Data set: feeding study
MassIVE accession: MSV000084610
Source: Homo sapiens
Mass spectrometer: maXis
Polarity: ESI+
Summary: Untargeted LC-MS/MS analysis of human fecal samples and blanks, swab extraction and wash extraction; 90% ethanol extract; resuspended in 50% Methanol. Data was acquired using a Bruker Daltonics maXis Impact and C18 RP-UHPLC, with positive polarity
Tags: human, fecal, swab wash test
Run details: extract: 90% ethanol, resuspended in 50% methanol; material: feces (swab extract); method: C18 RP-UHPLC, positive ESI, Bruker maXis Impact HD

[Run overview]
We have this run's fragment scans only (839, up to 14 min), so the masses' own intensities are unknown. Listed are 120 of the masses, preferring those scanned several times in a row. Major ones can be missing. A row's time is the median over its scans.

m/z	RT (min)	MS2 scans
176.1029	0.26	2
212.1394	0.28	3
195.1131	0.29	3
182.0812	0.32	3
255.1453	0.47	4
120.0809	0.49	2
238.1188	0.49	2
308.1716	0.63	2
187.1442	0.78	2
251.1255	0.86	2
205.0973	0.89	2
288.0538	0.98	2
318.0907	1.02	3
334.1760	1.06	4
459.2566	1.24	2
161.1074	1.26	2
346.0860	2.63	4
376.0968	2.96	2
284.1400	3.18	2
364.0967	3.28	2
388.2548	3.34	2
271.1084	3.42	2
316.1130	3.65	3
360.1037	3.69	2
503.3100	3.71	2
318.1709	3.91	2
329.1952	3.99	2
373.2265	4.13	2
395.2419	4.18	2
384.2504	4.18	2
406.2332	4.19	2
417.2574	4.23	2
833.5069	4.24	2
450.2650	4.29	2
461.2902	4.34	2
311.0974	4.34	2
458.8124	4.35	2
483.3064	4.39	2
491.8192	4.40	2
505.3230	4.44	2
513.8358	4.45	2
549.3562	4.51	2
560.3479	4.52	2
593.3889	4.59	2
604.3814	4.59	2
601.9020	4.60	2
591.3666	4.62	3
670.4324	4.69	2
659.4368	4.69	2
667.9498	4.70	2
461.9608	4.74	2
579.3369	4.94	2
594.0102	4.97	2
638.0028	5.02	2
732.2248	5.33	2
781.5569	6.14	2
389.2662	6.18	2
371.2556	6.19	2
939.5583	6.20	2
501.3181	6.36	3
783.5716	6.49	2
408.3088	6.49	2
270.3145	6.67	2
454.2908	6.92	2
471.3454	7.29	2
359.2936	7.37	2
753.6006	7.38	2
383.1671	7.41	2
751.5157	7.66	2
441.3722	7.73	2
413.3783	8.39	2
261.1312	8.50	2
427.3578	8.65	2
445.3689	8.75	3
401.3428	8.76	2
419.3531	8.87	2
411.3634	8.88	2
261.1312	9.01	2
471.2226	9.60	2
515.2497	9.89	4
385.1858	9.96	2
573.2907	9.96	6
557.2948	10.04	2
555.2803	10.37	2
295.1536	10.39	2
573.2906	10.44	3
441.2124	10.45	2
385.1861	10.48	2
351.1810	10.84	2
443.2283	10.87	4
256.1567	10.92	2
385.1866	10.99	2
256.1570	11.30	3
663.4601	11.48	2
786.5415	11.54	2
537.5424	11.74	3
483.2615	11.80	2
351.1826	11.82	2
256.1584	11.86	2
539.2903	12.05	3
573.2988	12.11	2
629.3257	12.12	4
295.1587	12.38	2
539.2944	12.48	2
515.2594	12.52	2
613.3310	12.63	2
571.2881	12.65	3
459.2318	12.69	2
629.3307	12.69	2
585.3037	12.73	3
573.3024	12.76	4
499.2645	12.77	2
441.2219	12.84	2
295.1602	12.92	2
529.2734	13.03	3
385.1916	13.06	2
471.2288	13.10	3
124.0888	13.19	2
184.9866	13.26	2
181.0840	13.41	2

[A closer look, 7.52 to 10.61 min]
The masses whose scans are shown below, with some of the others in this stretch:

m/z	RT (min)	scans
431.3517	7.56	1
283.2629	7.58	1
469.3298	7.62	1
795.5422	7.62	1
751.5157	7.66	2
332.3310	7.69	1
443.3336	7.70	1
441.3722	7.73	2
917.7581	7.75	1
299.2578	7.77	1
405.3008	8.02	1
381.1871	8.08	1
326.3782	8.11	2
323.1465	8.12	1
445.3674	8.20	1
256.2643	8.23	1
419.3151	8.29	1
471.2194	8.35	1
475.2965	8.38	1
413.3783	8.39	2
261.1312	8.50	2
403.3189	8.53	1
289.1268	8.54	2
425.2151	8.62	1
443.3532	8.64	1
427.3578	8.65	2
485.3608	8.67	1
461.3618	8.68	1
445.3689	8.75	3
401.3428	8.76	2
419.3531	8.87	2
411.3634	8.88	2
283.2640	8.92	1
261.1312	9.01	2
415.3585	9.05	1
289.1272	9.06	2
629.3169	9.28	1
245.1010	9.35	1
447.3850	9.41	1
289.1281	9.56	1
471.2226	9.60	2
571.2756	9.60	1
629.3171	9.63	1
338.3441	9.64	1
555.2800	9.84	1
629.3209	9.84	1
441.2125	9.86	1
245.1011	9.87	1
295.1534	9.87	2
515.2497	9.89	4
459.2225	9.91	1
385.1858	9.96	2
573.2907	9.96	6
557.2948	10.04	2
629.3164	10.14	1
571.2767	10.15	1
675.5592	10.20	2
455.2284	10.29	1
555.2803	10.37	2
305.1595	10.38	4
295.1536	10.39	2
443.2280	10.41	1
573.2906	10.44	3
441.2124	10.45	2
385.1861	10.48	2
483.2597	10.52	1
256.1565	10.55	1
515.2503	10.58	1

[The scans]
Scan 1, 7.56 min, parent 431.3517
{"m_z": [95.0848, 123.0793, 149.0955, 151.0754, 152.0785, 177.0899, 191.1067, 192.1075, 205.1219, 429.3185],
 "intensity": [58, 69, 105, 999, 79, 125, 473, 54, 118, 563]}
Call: Peaks explained: 191.1067 C12H15O2+, 177.0899 C11H13O2+, 151.0754 C9H11O2+. Tentative composition C28H47O3+.
Possible structures for C28H46O3 [M+H]+ (probability):
  Cc1c(O)cc2c(c1C)OC(C)(CCCC(C)CCCC(C)CCCC(C)C=O)CC2 (in silico) 13%
  Cc1c(O)cc2c(c1C)OC(C)(CCCC(C)CCCC(C)CCC1OC1(C)C)CC2 (in silico) 4%
  none of these 83%

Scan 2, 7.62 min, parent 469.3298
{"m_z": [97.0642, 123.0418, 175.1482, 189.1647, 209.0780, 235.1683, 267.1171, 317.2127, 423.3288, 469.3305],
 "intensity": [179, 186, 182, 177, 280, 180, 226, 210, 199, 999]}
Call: Tentative composition C30H45O4+.

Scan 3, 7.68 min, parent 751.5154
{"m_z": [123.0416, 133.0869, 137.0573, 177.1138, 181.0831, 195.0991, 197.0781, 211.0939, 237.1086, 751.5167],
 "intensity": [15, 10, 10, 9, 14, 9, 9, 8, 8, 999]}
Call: Tentative composition C37H76NaO13+. Another ion of the same compound would help confirm this.

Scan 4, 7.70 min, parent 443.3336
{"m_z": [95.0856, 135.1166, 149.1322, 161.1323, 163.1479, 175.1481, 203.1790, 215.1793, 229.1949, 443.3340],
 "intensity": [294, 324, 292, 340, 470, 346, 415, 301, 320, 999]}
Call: Tentative formulas, best first: C25H47O6+ 0.17; C32H43O+ 0.12.

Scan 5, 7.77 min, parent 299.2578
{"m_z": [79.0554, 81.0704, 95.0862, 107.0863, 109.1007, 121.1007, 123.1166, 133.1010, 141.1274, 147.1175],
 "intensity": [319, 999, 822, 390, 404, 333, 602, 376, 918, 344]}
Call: Assigned product ions: 141.1274 C9H17O+, 81.0704 C6H9+. [M+H]+ of C18H34O3; best candidate, uncertain: 10-Oxooctadecanoic acid, CCCCCCCCC(=O)CCCCCCCCC(=O)O. Likely class: Fatty Acyls.
Possible structures for C18H34O3 [M+H]+ (probability):
  10-Oxooctadecanoic acid, CCCCCCCCC(=O)CCCCCCCCC(=O)O 64%
  none of these 36%

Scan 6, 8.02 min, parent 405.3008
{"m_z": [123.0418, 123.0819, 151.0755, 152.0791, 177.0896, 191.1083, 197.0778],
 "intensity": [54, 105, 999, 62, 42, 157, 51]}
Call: Assigned ions: 191.1083 C12H15O2+, 177.0896 C11H13O2+, 151.0755 C9H11O2+, 123.0819 C8H11O+. C25H41O4+; most likely C25H40O4 as [M+H]+. No structure assigned.
Possible structures for C25H40O4 [M+H]+ (probability):
  11'-Carboxy-gamma-chromanol, Cc1c(O)cc2c(c1C)OC(C)(CCCC(C)CCCC(C)CCC(=O)O)CC2 62%
  none of these 38%

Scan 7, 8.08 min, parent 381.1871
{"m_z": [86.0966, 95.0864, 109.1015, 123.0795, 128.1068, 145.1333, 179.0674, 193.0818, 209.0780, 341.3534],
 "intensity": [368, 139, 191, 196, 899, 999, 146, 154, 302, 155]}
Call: Tentative formulas, best first: C15H29N2O9+ 0.18. Low-mass fragments fit 95.0864 C7H11+, 86.0966 C5H12N+. Possible markers: 86.0966 (leucine or isoleucine immonium).

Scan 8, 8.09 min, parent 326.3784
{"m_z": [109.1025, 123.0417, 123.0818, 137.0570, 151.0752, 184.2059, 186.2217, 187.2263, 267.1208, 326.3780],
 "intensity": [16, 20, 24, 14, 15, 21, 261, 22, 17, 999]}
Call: Tentatively Didecyl-dimethylammonium, CCCCCCCCCC[N+](C)(C)CCCCCCCCCC or a related isomer (C22H48N, [M]+). Likely class: Organonitrogen compounds.

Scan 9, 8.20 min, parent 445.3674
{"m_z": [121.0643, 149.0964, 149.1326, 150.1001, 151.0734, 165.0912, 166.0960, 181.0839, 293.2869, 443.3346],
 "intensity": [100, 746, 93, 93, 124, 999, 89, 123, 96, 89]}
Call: Tentative composition C29H49O3+. This scan alone may not settle the call.

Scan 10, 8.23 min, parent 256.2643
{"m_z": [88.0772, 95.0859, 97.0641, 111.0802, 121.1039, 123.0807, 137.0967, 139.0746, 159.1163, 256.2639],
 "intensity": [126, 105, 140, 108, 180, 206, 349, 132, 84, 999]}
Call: Assigned product ions: 97.0641 C6H9O+, 88.0772 C4H10NO+. The ion is C16H34NO+.

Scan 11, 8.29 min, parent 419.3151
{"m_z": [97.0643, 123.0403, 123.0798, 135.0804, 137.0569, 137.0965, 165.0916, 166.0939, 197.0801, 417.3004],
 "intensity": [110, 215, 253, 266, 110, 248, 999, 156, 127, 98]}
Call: Fragment formulas: 165.0916 C10H13O2+, 135.0804 C9H11O+, 123.0798 C8H11O+. Tentative composition C26H43O4+.

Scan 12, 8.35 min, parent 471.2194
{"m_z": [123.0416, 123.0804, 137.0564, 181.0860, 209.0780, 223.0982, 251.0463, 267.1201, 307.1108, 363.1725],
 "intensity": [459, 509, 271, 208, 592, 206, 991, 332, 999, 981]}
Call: No confident match or formula.

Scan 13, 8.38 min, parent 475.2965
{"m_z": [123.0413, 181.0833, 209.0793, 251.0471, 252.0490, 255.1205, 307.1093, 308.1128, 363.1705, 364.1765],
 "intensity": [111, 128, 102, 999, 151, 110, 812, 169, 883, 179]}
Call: C28H44O4P+; most likely C28H43O4P as [M+H]+. No structure assigned. This scan alone may not settle the call.
Possible structures for C28H43O4P [M+H]+ (probability):
  bis(2,4-ditert-butylphenyl) hydrogen phosphate, CC(C)(C)c1ccc(OP(=O)(O)Oc2ccc(C(C)(C)C)cc2C(C)(C)C)c(C(C)(C)C)c1 36%
  bis(2,6-ditert-butylphenyl) hydrogen phosphate, CC(C)(C)c1cccc(C(C)(C)C)c1OP(=O)(O)Oc1c(C(C)(C)C)cccc1C(C)(C)C 5%
  bis(4-tert-butylphenyl) 2-ethylhexyl phosphate, CCCCC(CC)COP(=O)(Oc1ccc(C(C)(C)C)cc1)Oc1ccc(C(C)(C)C)cc1 3%
  CC(C)(C)CC(C)(C)c1ccc(OP(=O)(O)Oc2ccc(C(C)(C)CC(C)(C)C)cc2)cc1 3%
  none of these 53%

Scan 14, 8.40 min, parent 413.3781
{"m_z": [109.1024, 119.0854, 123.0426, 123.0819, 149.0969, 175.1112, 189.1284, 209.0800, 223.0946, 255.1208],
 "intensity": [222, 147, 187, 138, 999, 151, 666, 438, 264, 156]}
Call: Tentatively alpha-Tocopherol, Cc1c(C)c2c(c(C)c1O)CCC(C)(CCCC(C)CCCC(C)CCCC(C)C)O2 or a related isomer (C29H50O2, [M+H-H2O]+). Likely class: Prenol lipids. This scan alone may not settle the call.

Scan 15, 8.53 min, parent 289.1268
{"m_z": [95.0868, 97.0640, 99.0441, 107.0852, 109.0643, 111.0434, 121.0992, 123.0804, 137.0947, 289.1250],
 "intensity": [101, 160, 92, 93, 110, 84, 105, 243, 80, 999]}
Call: Tentative formulas, best first: C13H21O7+ 0.63. If right, neutral C13H20O7, [M+H]+. Assuming C13H21O7+: assigned product ions: 123.0804 C8H11O+, 97.0640 C6H9O+. Neutral losses: C6H12O6 to 109.0643.

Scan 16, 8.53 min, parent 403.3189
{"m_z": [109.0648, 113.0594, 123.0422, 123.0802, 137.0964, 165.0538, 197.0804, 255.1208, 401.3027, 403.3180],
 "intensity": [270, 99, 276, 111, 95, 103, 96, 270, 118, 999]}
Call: Tentative composition C26H43O3+. This scan alone may not settle the call.

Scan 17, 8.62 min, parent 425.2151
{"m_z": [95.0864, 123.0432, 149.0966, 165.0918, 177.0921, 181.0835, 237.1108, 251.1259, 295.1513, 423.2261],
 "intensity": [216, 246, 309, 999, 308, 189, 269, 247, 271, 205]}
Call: Tentative composition C20H34NaO8+. This spectrum alone may not be enough to confirm it.

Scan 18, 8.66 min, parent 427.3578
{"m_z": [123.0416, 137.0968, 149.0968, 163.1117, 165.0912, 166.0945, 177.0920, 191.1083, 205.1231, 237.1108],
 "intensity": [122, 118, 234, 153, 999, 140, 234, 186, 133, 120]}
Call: The ion is C29H47O2+. This scan alone may not settle the call.

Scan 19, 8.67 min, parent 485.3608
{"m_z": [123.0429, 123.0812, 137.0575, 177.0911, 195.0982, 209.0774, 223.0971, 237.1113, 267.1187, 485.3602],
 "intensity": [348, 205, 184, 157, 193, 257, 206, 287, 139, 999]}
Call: Tentative composition C31H49O4+. This scan alone may not settle the call.

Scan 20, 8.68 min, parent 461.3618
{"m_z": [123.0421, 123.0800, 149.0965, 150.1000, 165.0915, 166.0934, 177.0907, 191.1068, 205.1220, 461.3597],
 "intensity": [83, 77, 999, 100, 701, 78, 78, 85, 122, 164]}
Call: Assigned product ions: 205.1220 C13H17O2+, 165.0915 C10H13O2+, 149.0965 C10H13O+. C29H49O4+; most likely C29H48O4 as [M+H]+. No structure assigned. Likely class: Prenol lipids.
Possible structures for C29H48O4 [M+H]+ (probability):
  13'-carboxy-alpha-tocopherol, Cc1c(C)c2c(c(C)c1O)CCC(C)(CCCC(C)CCCC(C)CCCC(C)C(=O)O)O2 17%
  Cc1c(C)c2c(c(C)c1O)CC1(OO1)C(C)(CCCC(C)CCCC(C)CCCC(C)C)O2 8%
  CCCC(Oc1c(C)c(C)c2c(c1C)CCC(C)(CCCC(C)CCCC(C)C)O2)C(=O)O 6%
  none of these 69%

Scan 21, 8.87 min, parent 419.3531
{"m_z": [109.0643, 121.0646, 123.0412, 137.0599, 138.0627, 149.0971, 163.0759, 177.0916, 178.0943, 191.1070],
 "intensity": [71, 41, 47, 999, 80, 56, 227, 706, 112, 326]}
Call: Fragment formulas: 191.1070 C12H15O2+, 177.0916 C11H13O2+, 137.0599 C8H9O2+. Tentatively Cc1cc(O)cc2c1OC(C)(CCCC(C)CCCC(C)CCCC(C)CO)CC2 or a related isomer (C27H46O3, [M+H]+). Likely class: Prenol lipids.
Possible structures for C27H46O3 [M+H]+ (probability):
  Cc1cc(O)cc2c1OC(C)(CCCC(C)CCCC(C)CCCC(C)CO)CC2 44%
  none of these 56%

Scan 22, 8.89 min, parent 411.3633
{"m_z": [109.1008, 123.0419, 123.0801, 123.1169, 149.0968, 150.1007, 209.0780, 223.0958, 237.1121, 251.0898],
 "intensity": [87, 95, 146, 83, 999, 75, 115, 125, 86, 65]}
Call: Tentative formulas, best first: C29H47O+ 0.33.

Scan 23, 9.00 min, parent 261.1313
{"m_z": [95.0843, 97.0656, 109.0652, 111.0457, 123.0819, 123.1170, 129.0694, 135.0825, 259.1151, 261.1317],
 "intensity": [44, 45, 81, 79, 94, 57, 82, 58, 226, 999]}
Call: Tentative formulas, best first: C12H21O6+ 0.45; C10H22NaO6+ 0.09. Low-mass fragments fit 123.0819 C8H11O+, 111.0457 C6H7O2+.

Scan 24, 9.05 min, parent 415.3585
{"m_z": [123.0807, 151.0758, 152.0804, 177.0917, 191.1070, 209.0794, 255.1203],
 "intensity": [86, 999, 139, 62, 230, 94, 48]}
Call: Peaks explained: 191.1070 C12H15O2+, 177.0917 C11H13O2+, 151.0758 C9H11O2+, 123.0807 C8H11O+. Tentative composition C28H47O2+. Likely class: Prenol lipids.
Possible structures for C28H46O2 [M+H]+ (probability):
  CC(C)=CCCC(C)CCCC(C)CCCC1(C)CCc2cc(O)c(C)c(C)c2O1 19%
  CC(C)=CCCC(C)CCCC(C)CCCC1(C)CCc2c(C)c(O)cc(C)c2O1 13%
  none of these 68%

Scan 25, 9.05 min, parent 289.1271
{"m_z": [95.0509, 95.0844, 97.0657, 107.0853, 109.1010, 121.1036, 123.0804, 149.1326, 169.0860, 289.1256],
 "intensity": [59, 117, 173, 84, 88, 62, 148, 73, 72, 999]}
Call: Tentative formulas, best first: C13H21O7+ 0.74. If right, neutral C13H20O7, [M+H]+. Assuming C13H21O7+: assigned ions: 123.0804 C8H11O+, 109.1010 C8H13+, 97.0657 C6H9O+, 95.0844 C7H11+.

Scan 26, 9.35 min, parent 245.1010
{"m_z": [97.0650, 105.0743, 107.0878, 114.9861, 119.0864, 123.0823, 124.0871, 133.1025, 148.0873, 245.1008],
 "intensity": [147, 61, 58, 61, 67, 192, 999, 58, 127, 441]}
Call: Tentative formulas, best first: C15H17OS+ 0.16.

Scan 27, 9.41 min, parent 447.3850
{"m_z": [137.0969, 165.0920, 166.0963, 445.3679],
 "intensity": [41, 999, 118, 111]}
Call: Fragment formulas: 165.0920 C10H13O2+, 137.0969 C9H13O+. C29H51O3+; most likely C29H50O3 as [M+H]+. No structure assigned. Likely class: Prenol lipids.
Possible structures for C29H50O3 [M+H]+ (probability):
  13-hydroxy-alpha-tocopherol, Cc1c(C)c2c(c(C)c1O)CCC(C)(CCCC(C)CCCC(C)CCCC(C)CO)O2 24%
  Cc1c(C)c2c(c(C)c1O)CCC(C)(CCCC(C)CCCC(C)CCCC(C)(C)O)O2 5%
  Cc1c(C)c2c(c(C)c1O)CCC(C)(COCCC(C)CCCC(C)CCCC(C)C)O2 4%
  Tocopherylquinone, CC1=C(C)C(=O)C(CCC(C)(O)CCCC(C)CCCC(C)CCCC(C)C)=C(C)C1=O 4%
  none of these 63%

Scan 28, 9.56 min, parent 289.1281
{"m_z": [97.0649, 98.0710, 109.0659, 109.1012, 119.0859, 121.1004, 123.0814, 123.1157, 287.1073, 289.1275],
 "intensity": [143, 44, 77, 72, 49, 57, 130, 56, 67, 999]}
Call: Tentative formulas, best first: C13H21O7+ 0.77; C14H17N4O3+ 0.18. If right, neutral C13H20O7, [M+H]+. Assuming C13H21O7+: assigned ions: 123.0814 C8H11O+, 97.0649 C6H9O+. Neutral losses: C6H12O6 to 109.0659.

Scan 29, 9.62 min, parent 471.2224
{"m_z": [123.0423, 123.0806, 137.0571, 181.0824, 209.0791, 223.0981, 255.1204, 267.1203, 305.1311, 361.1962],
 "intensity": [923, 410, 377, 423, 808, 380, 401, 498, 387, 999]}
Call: No annotation.

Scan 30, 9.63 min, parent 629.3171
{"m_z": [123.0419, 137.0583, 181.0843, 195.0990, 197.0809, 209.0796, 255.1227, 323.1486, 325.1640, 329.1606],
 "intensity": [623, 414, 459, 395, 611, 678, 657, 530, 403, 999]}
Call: Tentative formulas, best first: C31H49O13+ 0.34.

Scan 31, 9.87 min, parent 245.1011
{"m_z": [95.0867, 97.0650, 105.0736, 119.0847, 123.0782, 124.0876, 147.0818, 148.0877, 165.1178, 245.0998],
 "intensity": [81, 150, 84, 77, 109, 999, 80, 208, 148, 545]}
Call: Tentative formulas, best first: C15H17OS+ 0.14. Low-mass fragments fit 95.0867 C7H11+.

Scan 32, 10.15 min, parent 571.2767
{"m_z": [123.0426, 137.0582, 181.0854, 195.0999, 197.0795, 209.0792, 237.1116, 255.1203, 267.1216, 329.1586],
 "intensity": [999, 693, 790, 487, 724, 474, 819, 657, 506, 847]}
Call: Tentative formulas, best first: C28H43O12+ 0.23.

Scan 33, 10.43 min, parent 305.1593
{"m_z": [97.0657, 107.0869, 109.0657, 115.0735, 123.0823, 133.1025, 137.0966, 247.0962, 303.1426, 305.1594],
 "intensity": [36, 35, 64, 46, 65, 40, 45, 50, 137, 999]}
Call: Low-mass fragments fit 107.0869 C8H11+.

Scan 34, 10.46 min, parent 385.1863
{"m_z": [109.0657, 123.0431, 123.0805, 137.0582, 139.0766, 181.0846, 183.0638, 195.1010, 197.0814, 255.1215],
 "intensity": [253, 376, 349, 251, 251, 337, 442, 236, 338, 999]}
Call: Tentative formulas, best first: C19H29O8+ 0.45; C20H25N4O4+ 0.17.

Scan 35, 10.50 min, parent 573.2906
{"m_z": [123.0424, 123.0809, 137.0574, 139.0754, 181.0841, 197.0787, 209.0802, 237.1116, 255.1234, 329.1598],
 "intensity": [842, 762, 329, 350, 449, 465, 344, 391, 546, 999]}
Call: Tentative formulas, best first: C28H45O12+ 0.27.

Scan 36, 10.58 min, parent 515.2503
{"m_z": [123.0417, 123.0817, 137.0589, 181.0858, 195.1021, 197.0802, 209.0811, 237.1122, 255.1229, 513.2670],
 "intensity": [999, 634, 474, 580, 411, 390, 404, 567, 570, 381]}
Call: Tentative composition C21H35N6O9+. This spectrum alone may not be enough to confirm it.

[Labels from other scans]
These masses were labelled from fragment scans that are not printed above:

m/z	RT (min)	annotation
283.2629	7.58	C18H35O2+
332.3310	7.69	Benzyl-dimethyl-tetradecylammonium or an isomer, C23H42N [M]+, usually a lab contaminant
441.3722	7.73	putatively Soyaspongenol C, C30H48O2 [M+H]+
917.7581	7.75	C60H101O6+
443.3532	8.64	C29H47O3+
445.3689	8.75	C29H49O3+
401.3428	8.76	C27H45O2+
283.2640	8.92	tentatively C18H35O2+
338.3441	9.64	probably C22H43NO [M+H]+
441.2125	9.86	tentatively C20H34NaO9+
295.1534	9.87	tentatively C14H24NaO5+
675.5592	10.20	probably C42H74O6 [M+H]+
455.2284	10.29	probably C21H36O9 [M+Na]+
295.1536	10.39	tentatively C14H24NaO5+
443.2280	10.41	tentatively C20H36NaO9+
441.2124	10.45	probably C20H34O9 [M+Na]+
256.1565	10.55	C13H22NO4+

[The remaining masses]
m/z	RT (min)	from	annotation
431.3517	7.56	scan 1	tentatively C28H47O3+
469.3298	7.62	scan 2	tentatively C30H45O4+
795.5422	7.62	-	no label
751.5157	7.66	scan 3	tentatively C37H76NaO13+
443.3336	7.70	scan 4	no label
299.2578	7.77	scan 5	tentatively 10-Oxooctadecanoic acid, C18H34O3 [M+H]+
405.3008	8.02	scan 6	probably C25H40O4 [M+H]+
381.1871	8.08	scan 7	no label
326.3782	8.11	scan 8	tentatively Didecyl-dimethylammonium or an isomer, C22H48N [M]+, usually a lab contaminant
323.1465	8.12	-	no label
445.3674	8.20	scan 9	tentatively C29H49O3+
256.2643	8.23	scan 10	probably C16H34NO+
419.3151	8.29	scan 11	tentatively C26H43O4+
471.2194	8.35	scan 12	no label
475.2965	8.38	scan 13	probably C28H43O4P [M+H]+
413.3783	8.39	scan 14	tentatively alpha-Tocopherol or an isomer, C29H50O2 [M+H-H2O]+
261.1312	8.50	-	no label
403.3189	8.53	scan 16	tentatively C26H43O3+
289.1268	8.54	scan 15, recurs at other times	no label (perhaps background, or a peak's tail)
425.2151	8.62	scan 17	tentatively C20H34NaO8+
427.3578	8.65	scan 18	probably C29H47O2+
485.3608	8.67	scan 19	tentatively C31H49O4+
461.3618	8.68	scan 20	probably C29H48O4 [M+H]+
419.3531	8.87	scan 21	tentatively Cc1cc(O)cc2c1OC(C)(CCCC(C)CCCC(C)CCCC(C)CO)CC2 or an isomer, C27H46O3 [M+H]+
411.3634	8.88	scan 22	no label
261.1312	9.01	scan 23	no label
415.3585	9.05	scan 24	tentatively C28H47O2+
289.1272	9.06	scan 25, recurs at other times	no label (perhaps background, or a peak's tail)
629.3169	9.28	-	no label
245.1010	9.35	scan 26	no label
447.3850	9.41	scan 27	probably C29H50O3 [M+H]+
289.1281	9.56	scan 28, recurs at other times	no label (perhaps background, or a peak's tail)
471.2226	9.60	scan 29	no label
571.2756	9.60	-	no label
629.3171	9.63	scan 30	no label
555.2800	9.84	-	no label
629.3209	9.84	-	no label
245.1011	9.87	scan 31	no label
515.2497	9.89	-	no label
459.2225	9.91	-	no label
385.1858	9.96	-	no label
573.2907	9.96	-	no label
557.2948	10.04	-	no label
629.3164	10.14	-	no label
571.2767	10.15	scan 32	no label
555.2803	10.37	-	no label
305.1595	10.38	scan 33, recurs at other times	no label (perhaps background, or a peak's tail)
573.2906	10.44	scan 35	no label
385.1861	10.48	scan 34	no label
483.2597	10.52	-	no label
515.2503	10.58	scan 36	tentatively C21H35N6O9+